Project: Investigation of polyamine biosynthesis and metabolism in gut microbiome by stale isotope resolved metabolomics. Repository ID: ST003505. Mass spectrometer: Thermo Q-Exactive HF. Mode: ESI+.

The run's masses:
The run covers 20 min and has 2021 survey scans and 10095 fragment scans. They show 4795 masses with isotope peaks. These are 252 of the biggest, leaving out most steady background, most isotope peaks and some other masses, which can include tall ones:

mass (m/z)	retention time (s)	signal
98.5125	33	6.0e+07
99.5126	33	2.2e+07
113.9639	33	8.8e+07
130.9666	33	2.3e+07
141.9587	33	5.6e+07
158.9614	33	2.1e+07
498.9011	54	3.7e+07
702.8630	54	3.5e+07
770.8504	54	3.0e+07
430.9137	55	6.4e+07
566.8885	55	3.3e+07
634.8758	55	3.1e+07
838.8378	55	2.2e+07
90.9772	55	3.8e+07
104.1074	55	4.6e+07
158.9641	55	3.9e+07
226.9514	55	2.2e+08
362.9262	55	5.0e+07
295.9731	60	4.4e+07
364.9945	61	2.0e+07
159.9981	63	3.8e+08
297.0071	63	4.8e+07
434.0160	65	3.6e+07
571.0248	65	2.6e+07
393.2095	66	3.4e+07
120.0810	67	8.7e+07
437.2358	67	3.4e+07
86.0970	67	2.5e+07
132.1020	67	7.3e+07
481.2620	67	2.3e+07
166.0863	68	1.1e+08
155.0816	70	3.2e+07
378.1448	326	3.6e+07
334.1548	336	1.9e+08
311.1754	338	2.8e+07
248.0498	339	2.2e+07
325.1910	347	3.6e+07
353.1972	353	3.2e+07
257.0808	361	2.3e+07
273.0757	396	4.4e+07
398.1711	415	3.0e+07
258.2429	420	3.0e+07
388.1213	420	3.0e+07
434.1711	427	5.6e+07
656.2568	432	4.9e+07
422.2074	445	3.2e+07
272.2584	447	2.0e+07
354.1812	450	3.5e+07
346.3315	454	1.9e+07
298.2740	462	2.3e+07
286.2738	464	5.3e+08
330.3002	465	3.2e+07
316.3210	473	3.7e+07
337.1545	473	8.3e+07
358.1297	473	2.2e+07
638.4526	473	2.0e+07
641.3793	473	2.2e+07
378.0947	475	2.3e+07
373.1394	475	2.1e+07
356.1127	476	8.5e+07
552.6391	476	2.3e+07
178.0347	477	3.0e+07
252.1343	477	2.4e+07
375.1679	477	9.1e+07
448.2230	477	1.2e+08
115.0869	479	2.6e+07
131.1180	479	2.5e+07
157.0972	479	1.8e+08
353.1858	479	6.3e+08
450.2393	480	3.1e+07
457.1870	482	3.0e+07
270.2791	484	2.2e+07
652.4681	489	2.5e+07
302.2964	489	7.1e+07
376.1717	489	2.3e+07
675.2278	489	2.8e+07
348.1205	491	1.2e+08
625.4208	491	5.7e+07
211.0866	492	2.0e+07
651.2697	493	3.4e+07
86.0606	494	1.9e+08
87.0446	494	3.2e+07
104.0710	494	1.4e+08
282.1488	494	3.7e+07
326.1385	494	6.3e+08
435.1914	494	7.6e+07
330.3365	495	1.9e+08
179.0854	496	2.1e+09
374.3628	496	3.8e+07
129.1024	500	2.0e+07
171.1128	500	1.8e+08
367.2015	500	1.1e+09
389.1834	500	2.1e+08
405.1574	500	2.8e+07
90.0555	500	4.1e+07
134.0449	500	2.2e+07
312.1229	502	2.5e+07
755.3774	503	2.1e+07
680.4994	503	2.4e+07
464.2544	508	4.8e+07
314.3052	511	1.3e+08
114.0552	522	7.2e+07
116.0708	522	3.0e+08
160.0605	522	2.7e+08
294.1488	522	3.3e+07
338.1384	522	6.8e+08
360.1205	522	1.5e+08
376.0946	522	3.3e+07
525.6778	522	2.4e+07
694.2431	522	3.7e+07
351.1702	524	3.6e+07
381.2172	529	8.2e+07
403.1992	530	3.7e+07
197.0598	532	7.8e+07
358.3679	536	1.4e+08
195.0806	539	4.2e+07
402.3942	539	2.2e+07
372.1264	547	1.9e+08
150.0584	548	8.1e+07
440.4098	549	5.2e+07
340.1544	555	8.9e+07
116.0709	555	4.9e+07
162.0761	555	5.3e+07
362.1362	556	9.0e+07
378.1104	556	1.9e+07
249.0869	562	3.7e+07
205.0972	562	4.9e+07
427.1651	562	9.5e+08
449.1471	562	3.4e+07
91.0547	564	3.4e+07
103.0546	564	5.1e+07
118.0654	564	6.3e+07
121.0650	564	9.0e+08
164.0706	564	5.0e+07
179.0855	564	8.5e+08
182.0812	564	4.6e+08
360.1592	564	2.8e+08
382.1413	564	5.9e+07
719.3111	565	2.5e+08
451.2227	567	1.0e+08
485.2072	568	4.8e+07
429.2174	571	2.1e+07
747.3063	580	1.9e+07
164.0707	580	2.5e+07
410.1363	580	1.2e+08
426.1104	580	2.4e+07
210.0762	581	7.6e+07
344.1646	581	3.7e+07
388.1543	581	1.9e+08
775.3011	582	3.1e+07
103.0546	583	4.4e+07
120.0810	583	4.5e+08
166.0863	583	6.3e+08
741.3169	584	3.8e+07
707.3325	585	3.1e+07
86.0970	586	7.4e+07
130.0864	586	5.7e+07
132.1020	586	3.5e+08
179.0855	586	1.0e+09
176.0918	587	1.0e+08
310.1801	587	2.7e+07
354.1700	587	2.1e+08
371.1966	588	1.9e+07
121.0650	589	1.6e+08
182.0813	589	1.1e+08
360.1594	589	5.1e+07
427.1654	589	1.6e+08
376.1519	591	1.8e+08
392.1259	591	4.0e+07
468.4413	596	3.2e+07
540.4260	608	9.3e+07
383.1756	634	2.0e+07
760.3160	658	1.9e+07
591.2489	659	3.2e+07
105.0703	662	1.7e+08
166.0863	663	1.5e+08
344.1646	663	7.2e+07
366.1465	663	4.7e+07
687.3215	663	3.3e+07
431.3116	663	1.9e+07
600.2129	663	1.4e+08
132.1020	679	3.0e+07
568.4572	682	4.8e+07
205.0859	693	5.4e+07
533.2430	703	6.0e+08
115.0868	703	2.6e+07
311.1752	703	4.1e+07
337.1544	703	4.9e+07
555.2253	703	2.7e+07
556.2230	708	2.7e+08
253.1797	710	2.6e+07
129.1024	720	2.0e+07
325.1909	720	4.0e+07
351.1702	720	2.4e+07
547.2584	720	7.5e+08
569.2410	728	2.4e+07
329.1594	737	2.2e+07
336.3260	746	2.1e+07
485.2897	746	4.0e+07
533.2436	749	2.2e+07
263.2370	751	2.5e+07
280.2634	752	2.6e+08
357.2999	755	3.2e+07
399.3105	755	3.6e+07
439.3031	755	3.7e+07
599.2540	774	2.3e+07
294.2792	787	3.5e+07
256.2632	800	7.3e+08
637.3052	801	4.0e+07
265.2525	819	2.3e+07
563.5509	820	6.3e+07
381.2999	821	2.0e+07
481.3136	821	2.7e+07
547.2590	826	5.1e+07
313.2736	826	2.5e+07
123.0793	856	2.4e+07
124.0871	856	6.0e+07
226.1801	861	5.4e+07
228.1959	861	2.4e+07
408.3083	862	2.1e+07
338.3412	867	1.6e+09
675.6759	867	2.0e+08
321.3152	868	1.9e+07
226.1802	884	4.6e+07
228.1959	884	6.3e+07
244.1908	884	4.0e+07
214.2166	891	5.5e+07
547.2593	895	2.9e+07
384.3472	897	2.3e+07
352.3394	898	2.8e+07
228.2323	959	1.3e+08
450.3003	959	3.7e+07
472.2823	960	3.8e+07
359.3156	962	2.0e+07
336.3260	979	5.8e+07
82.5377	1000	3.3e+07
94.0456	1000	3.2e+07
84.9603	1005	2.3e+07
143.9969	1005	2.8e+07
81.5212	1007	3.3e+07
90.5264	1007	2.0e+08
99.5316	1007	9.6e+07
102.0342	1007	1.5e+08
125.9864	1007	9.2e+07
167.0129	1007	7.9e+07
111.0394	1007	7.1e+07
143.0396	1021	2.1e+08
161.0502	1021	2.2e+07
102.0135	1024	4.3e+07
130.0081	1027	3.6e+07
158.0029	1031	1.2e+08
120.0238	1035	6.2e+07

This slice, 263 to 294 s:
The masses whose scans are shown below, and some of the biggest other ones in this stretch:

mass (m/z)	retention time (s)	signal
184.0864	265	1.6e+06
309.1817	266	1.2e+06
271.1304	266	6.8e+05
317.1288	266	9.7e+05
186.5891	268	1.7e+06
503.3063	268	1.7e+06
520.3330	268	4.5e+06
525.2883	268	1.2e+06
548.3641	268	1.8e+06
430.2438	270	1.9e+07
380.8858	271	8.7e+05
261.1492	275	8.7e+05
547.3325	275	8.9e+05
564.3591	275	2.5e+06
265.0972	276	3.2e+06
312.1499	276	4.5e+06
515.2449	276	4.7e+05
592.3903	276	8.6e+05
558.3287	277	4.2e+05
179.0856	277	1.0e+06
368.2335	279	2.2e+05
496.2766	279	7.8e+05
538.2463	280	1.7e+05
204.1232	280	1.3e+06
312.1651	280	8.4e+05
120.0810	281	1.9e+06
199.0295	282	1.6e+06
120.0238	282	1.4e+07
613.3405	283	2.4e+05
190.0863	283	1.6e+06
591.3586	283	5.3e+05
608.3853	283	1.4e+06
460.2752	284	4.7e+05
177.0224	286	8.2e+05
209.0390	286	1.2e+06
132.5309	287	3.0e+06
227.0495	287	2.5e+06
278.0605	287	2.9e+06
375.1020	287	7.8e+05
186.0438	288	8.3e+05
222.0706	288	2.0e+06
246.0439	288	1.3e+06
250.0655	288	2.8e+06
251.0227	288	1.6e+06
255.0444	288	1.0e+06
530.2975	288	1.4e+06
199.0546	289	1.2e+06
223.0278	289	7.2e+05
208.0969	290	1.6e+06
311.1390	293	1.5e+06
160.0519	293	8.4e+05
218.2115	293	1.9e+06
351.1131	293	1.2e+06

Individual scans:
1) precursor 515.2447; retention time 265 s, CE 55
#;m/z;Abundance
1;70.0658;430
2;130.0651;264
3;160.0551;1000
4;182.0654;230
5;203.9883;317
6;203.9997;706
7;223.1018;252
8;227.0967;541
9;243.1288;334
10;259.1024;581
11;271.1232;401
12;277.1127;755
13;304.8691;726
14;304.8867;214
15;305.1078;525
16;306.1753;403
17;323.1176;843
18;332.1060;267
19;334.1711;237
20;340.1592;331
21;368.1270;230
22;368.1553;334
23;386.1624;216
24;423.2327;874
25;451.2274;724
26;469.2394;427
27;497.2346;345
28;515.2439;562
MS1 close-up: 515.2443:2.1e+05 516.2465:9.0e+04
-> By mass alone: 70.0658 C4H8N+. No formula scored well. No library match.

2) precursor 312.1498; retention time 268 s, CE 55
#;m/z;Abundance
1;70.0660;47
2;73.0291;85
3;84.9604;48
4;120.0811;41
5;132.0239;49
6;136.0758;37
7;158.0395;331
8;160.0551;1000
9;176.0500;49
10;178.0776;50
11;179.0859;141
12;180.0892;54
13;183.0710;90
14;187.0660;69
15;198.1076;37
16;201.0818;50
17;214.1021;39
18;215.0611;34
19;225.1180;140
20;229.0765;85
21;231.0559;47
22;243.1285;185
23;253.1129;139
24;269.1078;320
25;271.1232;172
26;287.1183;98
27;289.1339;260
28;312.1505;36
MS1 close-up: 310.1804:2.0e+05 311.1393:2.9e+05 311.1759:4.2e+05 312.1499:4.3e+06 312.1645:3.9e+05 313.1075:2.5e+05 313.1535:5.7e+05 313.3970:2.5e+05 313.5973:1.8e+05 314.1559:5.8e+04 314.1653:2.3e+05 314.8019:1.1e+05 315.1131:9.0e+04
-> By mass alone: 73.0291 C3H5O2+. No formula scored well. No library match.

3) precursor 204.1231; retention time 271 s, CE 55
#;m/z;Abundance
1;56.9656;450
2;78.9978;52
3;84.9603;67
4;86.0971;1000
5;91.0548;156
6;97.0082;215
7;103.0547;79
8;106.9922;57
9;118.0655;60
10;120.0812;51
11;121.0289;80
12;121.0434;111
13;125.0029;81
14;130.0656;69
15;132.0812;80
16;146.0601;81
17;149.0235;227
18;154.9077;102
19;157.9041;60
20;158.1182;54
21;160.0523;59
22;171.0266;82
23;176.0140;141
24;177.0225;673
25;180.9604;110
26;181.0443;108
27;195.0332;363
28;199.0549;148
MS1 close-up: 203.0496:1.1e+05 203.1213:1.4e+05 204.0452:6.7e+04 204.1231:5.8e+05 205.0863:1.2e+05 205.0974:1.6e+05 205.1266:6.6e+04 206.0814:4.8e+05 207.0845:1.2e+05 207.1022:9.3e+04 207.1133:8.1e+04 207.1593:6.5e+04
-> Peaks explained: 91.0548 C7H7+, 86.0971 C5H12N+. The ion is C9H18NO4+. Some main peaks are unassigned, so the spectrum may be mixed.

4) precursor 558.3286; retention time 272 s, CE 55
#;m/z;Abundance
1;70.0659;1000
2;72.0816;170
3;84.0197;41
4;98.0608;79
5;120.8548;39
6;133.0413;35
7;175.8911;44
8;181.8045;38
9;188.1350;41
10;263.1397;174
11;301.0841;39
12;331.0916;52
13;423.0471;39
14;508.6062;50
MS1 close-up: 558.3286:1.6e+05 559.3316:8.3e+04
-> Likely CC(C)C(N)C(=O)NC(C(=O)N1CCCC1C(=O)N1CCCC1C(=O)NC(Cc1ccccc1)C(=O)O)C(C)C or a close isomer (C29H43N5O6, [M+H]+). (p = 0.75)

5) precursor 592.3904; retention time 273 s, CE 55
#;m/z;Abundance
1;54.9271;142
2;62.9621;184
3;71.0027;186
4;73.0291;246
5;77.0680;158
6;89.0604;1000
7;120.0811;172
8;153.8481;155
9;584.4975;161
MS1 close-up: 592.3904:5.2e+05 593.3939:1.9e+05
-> By mass alone: 120.0811 C8H10N+, 89.0604 C4H9O2+, 73.0291 C3H5O2+. No formula scored well. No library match.

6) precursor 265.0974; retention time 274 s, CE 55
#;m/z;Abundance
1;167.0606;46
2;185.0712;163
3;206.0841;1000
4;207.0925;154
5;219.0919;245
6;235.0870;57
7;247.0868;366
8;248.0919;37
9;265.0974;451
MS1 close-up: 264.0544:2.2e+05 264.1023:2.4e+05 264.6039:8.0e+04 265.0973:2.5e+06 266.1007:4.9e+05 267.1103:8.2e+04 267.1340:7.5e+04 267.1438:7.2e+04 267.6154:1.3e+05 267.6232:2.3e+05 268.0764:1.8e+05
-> Mass differences fit H2O to 247.0868, CH2O2 to 219.0919. Likely Perlolyrine, OCc1ccc(-c2nccc3c2[nH]c2ccccc23)o1 (C16H12N2O2, [M+H]+). (p = 0.74).
Possible structures for C16H12N2O2 [M+H]+ (probability):
  Perlolyrine, OCc1ccc(-c2nccc3c2[nH]c2ccccc23)o1, p=0.74
  other, p=0.26

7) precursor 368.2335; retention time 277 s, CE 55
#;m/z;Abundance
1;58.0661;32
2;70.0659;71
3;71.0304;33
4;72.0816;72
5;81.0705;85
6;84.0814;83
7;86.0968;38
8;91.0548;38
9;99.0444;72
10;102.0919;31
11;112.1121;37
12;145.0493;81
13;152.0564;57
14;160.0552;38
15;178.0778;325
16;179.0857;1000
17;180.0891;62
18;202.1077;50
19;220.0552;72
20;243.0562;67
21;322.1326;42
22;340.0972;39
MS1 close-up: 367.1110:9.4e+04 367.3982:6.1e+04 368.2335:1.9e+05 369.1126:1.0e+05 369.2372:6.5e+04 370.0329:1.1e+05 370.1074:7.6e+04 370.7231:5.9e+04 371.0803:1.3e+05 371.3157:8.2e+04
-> Best ion formula, uncertain: C22H30N3O2+. (p = 0.68). Likely class: Fluorenes.
Possible structures for C22H29N3O2 [M+H]+ (probability):
  NCCCCN(CCCN)C(=O)OCC1c2ccccc2-c2ccccc21, p=0.10
  NCCCNCCCCNC(=O)OCC1c2ccccc2-c2ccccc21 (in silico), p=0.09
  NCCCCNCCCNC(=O)OCC1c2ccccc2-c2ccccc21 (in silico), p=0.04
  other, p=0.77

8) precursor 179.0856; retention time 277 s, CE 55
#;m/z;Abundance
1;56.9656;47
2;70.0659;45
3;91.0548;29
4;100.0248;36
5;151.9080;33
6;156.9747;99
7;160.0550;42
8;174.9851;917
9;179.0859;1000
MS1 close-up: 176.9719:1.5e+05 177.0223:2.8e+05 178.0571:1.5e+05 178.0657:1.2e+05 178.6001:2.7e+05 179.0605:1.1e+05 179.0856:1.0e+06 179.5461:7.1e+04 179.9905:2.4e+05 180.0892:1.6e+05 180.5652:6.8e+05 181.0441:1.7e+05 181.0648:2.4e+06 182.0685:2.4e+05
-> The ion is C14H11+. Possibly formed in the source.

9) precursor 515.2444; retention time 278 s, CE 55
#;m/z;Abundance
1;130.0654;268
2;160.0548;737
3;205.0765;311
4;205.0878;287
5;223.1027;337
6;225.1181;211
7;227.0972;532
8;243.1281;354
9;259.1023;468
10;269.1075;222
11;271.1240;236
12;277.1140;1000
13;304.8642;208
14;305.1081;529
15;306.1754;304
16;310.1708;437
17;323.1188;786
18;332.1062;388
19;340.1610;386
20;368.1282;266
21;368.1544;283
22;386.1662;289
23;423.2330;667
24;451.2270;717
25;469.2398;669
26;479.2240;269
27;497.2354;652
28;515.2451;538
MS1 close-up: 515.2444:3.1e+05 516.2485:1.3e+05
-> Mass differences fit H2O to 497.2354, CH2O2 to 469.2398. By mass alone: 130.0654 C9H8N+. No formula scored well. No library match.

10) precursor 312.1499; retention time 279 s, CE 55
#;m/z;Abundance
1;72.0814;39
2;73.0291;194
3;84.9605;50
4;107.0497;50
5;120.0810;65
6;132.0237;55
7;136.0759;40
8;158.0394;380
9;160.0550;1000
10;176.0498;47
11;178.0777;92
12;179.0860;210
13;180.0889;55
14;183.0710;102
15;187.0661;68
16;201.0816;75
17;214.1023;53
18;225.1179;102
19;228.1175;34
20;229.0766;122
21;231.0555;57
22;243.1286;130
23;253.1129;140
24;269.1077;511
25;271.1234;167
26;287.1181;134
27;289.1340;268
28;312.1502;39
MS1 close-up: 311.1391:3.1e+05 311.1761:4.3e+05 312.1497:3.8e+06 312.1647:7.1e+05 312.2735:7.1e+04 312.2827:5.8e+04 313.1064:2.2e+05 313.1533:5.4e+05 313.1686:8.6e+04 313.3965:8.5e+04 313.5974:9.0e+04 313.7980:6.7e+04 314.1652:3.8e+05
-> By mass alone: 120.0810 C8H10N+, 73.0291 C3H5O2+. No formula scored well. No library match.

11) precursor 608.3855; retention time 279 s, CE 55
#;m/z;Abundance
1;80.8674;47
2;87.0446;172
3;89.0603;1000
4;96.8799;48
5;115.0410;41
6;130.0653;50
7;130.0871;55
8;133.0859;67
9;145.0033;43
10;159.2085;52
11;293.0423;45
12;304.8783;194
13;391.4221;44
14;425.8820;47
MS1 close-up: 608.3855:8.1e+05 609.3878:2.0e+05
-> Assigned product ions: 133.0859 C6H13O3+, 89.0603 C4H9O2+, 87.0446 C4H7O2+. Likely HO-PEG13-OH, OCCOCCOCCOCCOCCOCCOCCOCCOCCOCCOCCOCCOCCO (C26H54O14, [M+NH4]+). (p = 0.77).
Possible structures for C26H54O14 [M+NH4]+ (probability):
  HO-PEG13-OH, OCCOCCOCCOCCOCCOCCOCCOCCOCCOCCOCCOCCOCCO, p=0.77
  other, p=0.23

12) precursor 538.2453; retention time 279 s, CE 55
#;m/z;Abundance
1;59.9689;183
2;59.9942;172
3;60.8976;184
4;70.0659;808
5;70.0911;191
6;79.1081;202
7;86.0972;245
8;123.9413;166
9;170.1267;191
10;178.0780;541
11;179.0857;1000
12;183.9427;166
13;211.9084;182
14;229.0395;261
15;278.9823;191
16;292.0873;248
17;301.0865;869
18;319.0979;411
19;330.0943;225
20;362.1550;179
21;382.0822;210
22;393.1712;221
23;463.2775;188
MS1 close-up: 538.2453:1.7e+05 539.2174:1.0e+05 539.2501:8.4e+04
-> By mass alone: 86.0972 C5H12N+, 70.0659 C4H8N+. No formula scored well. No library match.

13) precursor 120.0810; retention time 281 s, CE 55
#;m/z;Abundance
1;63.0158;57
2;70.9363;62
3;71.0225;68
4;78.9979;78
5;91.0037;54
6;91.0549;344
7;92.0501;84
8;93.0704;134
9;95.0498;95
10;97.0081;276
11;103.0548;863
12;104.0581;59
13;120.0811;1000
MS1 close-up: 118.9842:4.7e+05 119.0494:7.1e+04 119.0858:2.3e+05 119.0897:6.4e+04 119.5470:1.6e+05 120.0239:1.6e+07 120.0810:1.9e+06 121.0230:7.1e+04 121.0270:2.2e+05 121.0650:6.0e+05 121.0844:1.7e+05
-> Fragments: 103.0548 C8H7+, 93.0704 C7H9+, 92.0501 C6H6N+, 91.0549 C7H7+. The ion is C8H10N+. Possibly formed in the source. (p = 1.00)

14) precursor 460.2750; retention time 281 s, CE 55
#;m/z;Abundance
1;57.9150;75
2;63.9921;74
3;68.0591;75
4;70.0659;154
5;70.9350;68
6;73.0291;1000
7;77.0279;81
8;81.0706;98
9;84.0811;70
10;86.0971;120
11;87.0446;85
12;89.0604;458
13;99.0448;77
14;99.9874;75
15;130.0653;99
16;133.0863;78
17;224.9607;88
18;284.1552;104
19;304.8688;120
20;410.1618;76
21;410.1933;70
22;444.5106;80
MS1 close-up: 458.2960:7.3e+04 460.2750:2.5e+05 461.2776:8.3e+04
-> Peaks explained: 89.0604 C4H9O2+, 87.0446 C4H7O2+, 81.0706 C6H9+, 73.0291 C3H5O2+. Best ion formula, uncertain: C19H42NO11+. (p = 0.51).
Possible structures for C19H38O11 [M+NH4]+ (probability):
  O=C(O)CCOCCOCCOCCOCCOCCOCCOCCOCCO, p=0.44
  other, p=0.56

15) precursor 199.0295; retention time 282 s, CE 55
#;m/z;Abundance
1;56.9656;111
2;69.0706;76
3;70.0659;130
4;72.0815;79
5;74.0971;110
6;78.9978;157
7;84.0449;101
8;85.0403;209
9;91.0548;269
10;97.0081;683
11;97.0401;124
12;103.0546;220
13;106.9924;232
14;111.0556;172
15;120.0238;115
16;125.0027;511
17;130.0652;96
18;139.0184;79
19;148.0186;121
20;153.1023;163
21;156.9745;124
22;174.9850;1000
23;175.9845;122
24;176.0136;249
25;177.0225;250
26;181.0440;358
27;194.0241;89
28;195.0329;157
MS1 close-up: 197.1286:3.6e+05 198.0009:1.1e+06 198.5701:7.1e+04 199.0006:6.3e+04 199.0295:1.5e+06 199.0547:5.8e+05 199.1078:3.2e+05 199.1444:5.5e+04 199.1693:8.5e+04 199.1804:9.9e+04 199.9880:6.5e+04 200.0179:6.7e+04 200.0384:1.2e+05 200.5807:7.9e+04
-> By mass alone: 111.0556 C5H7N2O+, 97.0401 C4H5N2O+, 85.0403 C3H5N2O+, 84.0449 C4H6NO+. No formula scored well. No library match.

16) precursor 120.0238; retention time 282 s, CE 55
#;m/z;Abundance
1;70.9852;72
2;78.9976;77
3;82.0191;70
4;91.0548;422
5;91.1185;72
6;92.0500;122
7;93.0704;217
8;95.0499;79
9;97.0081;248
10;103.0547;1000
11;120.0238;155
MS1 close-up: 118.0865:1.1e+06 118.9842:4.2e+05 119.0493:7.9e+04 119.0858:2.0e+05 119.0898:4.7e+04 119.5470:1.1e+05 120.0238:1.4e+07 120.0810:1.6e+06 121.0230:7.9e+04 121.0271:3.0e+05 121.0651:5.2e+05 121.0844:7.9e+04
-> No formula scored well. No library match.

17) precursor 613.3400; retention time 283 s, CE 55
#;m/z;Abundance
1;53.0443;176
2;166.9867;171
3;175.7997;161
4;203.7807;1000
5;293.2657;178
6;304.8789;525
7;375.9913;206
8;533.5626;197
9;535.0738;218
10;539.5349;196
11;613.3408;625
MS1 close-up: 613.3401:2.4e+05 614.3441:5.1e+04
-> Comes out with scan 11, and together they fit one molecule, C26H54O14, as [M+NH4]+ there and [M+Na]+ here. So this ion is probably C26H54NaO14+.

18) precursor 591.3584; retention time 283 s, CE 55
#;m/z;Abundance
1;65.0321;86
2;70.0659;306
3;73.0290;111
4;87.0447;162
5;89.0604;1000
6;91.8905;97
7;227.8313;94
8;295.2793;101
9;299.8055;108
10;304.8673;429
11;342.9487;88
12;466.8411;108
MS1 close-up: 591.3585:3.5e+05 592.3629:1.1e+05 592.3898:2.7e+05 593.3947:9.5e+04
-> Elutes with scan 11, and together they fit one molecule, C26H54O14, as [M+NH4]+ there and [M+H]+ here. From this scan alone: By mass alone: 89.0604 C4H9O2+, 87.0447 C4H7O2+, 73.0290 C3H5O2+, 70.0659 C4H8N+. No formula scored well. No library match.

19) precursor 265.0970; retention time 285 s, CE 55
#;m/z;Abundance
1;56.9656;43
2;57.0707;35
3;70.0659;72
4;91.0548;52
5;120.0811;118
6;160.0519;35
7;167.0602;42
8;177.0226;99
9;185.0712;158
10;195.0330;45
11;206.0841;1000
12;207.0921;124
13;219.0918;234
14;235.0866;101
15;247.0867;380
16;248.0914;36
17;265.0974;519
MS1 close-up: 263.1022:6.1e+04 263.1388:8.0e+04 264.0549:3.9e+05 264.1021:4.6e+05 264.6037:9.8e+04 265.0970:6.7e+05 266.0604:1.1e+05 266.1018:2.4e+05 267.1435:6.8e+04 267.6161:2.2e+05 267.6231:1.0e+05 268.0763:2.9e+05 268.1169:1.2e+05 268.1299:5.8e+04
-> Assigned product ions: 247.0867 C16H11N2O+, 219.0918 C15H11N2+, 207.0921 C14H11N2+, 185.0712 C11H9N2O+, 167.0602 C11H7N2+, 91.0548 C7H7+. Ion C16H13N2O2+, likely [M+H]+ of C16H12N2O2; structure open. (p = 0.96).
Possible structures for C16H12N2O2 [M+H]+ (probability):
  Perlolyrine, OCc1ccc(-c2nccc3c2[nH]c2ccccc23)o1, p=0.35
  [2-(9H-pyrido[3,4-b]indol-1-yl)furan-3-yl]methanol, OCc1ccoc1-c1nccc2c1[nH]c1ccccc12, p=0.34
  OCc1ccc(-c2nccc3[nH]c4ccccc4c23)o1, p=0.09
  other, p=0.22

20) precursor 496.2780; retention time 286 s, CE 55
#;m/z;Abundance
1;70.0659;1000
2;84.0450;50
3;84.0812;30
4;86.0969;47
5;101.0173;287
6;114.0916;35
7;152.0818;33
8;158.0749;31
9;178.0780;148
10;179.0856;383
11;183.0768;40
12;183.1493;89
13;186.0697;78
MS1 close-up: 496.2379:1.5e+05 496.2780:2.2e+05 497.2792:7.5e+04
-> Best ion formula, uncertain: C23H38N5O7+. This scan alone may not settle the call. (p = 0.79)

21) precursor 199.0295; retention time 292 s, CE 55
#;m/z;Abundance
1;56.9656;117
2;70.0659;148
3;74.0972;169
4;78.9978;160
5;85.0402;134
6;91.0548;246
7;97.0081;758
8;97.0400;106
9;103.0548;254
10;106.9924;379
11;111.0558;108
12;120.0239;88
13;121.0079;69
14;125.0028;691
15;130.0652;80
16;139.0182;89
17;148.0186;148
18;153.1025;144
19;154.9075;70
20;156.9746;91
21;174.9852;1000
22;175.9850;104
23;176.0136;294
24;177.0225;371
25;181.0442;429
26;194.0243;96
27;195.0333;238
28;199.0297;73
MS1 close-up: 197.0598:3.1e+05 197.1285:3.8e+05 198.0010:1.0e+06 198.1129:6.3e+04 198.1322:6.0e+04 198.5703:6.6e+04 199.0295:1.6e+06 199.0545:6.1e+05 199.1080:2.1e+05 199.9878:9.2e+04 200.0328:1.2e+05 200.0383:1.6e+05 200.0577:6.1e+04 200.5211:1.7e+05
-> By mass alone: 111.0558 C5H7N2O+, 97.0400 C4H5N2O+, 85.0402 C3H5N2O+. No formula scored well. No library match.

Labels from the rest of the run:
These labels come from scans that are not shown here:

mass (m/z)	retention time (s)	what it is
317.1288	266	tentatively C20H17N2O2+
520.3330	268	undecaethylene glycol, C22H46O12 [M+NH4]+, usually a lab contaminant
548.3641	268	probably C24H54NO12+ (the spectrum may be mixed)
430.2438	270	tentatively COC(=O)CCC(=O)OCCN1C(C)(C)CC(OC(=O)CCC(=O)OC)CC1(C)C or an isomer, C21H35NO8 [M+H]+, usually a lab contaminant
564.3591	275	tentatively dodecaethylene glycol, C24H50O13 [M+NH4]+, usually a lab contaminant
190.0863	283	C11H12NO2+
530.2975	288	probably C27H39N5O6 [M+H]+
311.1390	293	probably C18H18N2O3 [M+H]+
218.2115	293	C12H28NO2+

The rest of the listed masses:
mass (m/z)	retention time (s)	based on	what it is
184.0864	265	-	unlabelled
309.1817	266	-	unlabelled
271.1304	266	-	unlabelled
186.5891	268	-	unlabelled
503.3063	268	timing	probably [M+H]+ of the molecule that gives 520.3330 (undecaethylene glycol), usually a lab contaminant
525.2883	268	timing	probably [M+Na]+ of the molecule that gives 520.3330 (undecaethylene glycol), usually a lab contaminant
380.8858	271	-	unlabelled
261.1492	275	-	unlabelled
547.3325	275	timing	probably [M+H]+ of the molecule that gives 564.3591 (tentatively dodecaethylene glycol), usually a lab contaminant
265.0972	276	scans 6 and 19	likely Perlolyrine, C16H12N2O2 [M+H]+
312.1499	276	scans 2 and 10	unlabelled
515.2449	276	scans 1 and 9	unlabelled
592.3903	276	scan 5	unlabelled
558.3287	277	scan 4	likely CC(C)C(N)C(=O)NC(C(=O)N1CCCC1C(=O)N1CCCC1C(=O)NC(Cc1ccccc1)C(=O)O)C(C)C or an isomer, C29H43N5O6 [M+H]+
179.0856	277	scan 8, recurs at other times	probably C14H11+ (perhaps background, or a peak's tail)
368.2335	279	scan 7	tentatively C22H30N3O2+
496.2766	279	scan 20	tentatively C23H38N5O7+
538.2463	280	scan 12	unlabelled
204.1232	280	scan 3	probably C9H18NO4+ (the spectrum may be mixed)
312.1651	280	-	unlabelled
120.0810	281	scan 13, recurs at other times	C8H10N+ (perhaps background, or a peak's tail)
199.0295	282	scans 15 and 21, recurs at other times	unlabelled (perhaps background, or a peak's tail)
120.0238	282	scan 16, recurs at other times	unlabelled (perhaps background, or a peak's tail)
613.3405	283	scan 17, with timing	probably [M+Na]+ of the molecule that gives 608.3853 (likely HO-PEG13-OH), usually a lab contaminant
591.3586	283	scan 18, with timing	probably [M+H]+ of the molecule that gives 608.3853 (likely HO-PEG13-OH), usually a lab contaminant
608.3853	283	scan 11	likely HO-PEG13-OH, C26H54O14 [M+NH4]+, usually a lab contaminant
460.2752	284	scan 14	tentatively C19H42NO11+
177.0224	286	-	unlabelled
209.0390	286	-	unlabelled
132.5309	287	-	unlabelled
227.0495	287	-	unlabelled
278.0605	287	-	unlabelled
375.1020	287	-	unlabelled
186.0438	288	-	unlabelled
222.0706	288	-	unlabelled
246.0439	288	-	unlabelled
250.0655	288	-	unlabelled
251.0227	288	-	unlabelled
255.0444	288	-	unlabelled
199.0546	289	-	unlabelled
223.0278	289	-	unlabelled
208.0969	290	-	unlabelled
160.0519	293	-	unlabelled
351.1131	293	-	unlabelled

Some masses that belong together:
- At 268 s, 3 masses probably come from one molecule, undecaethylene glycol (C22H46O12), usually a lab contaminant: 520.3330 [M+NH4]+, 503.3063 [M+H]+ and 525.2883 [M+Na]+.
- At 275 s, 2 masses probably come from one molecule, tentatively dodecaethylene glycol (C24H50O13), usually a lab contaminant: 564.3591 [M+NH4]+ and 547.3325 [M+H]+.
- At 283 s, 3 masses probably come from one molecule, likely HO-PEG13-OH (C26H54O14), usually a lab contaminant: 608.3853 [M+NH4]+, 591.3586 [M+H]+ and 613.3405 [M+Na]+.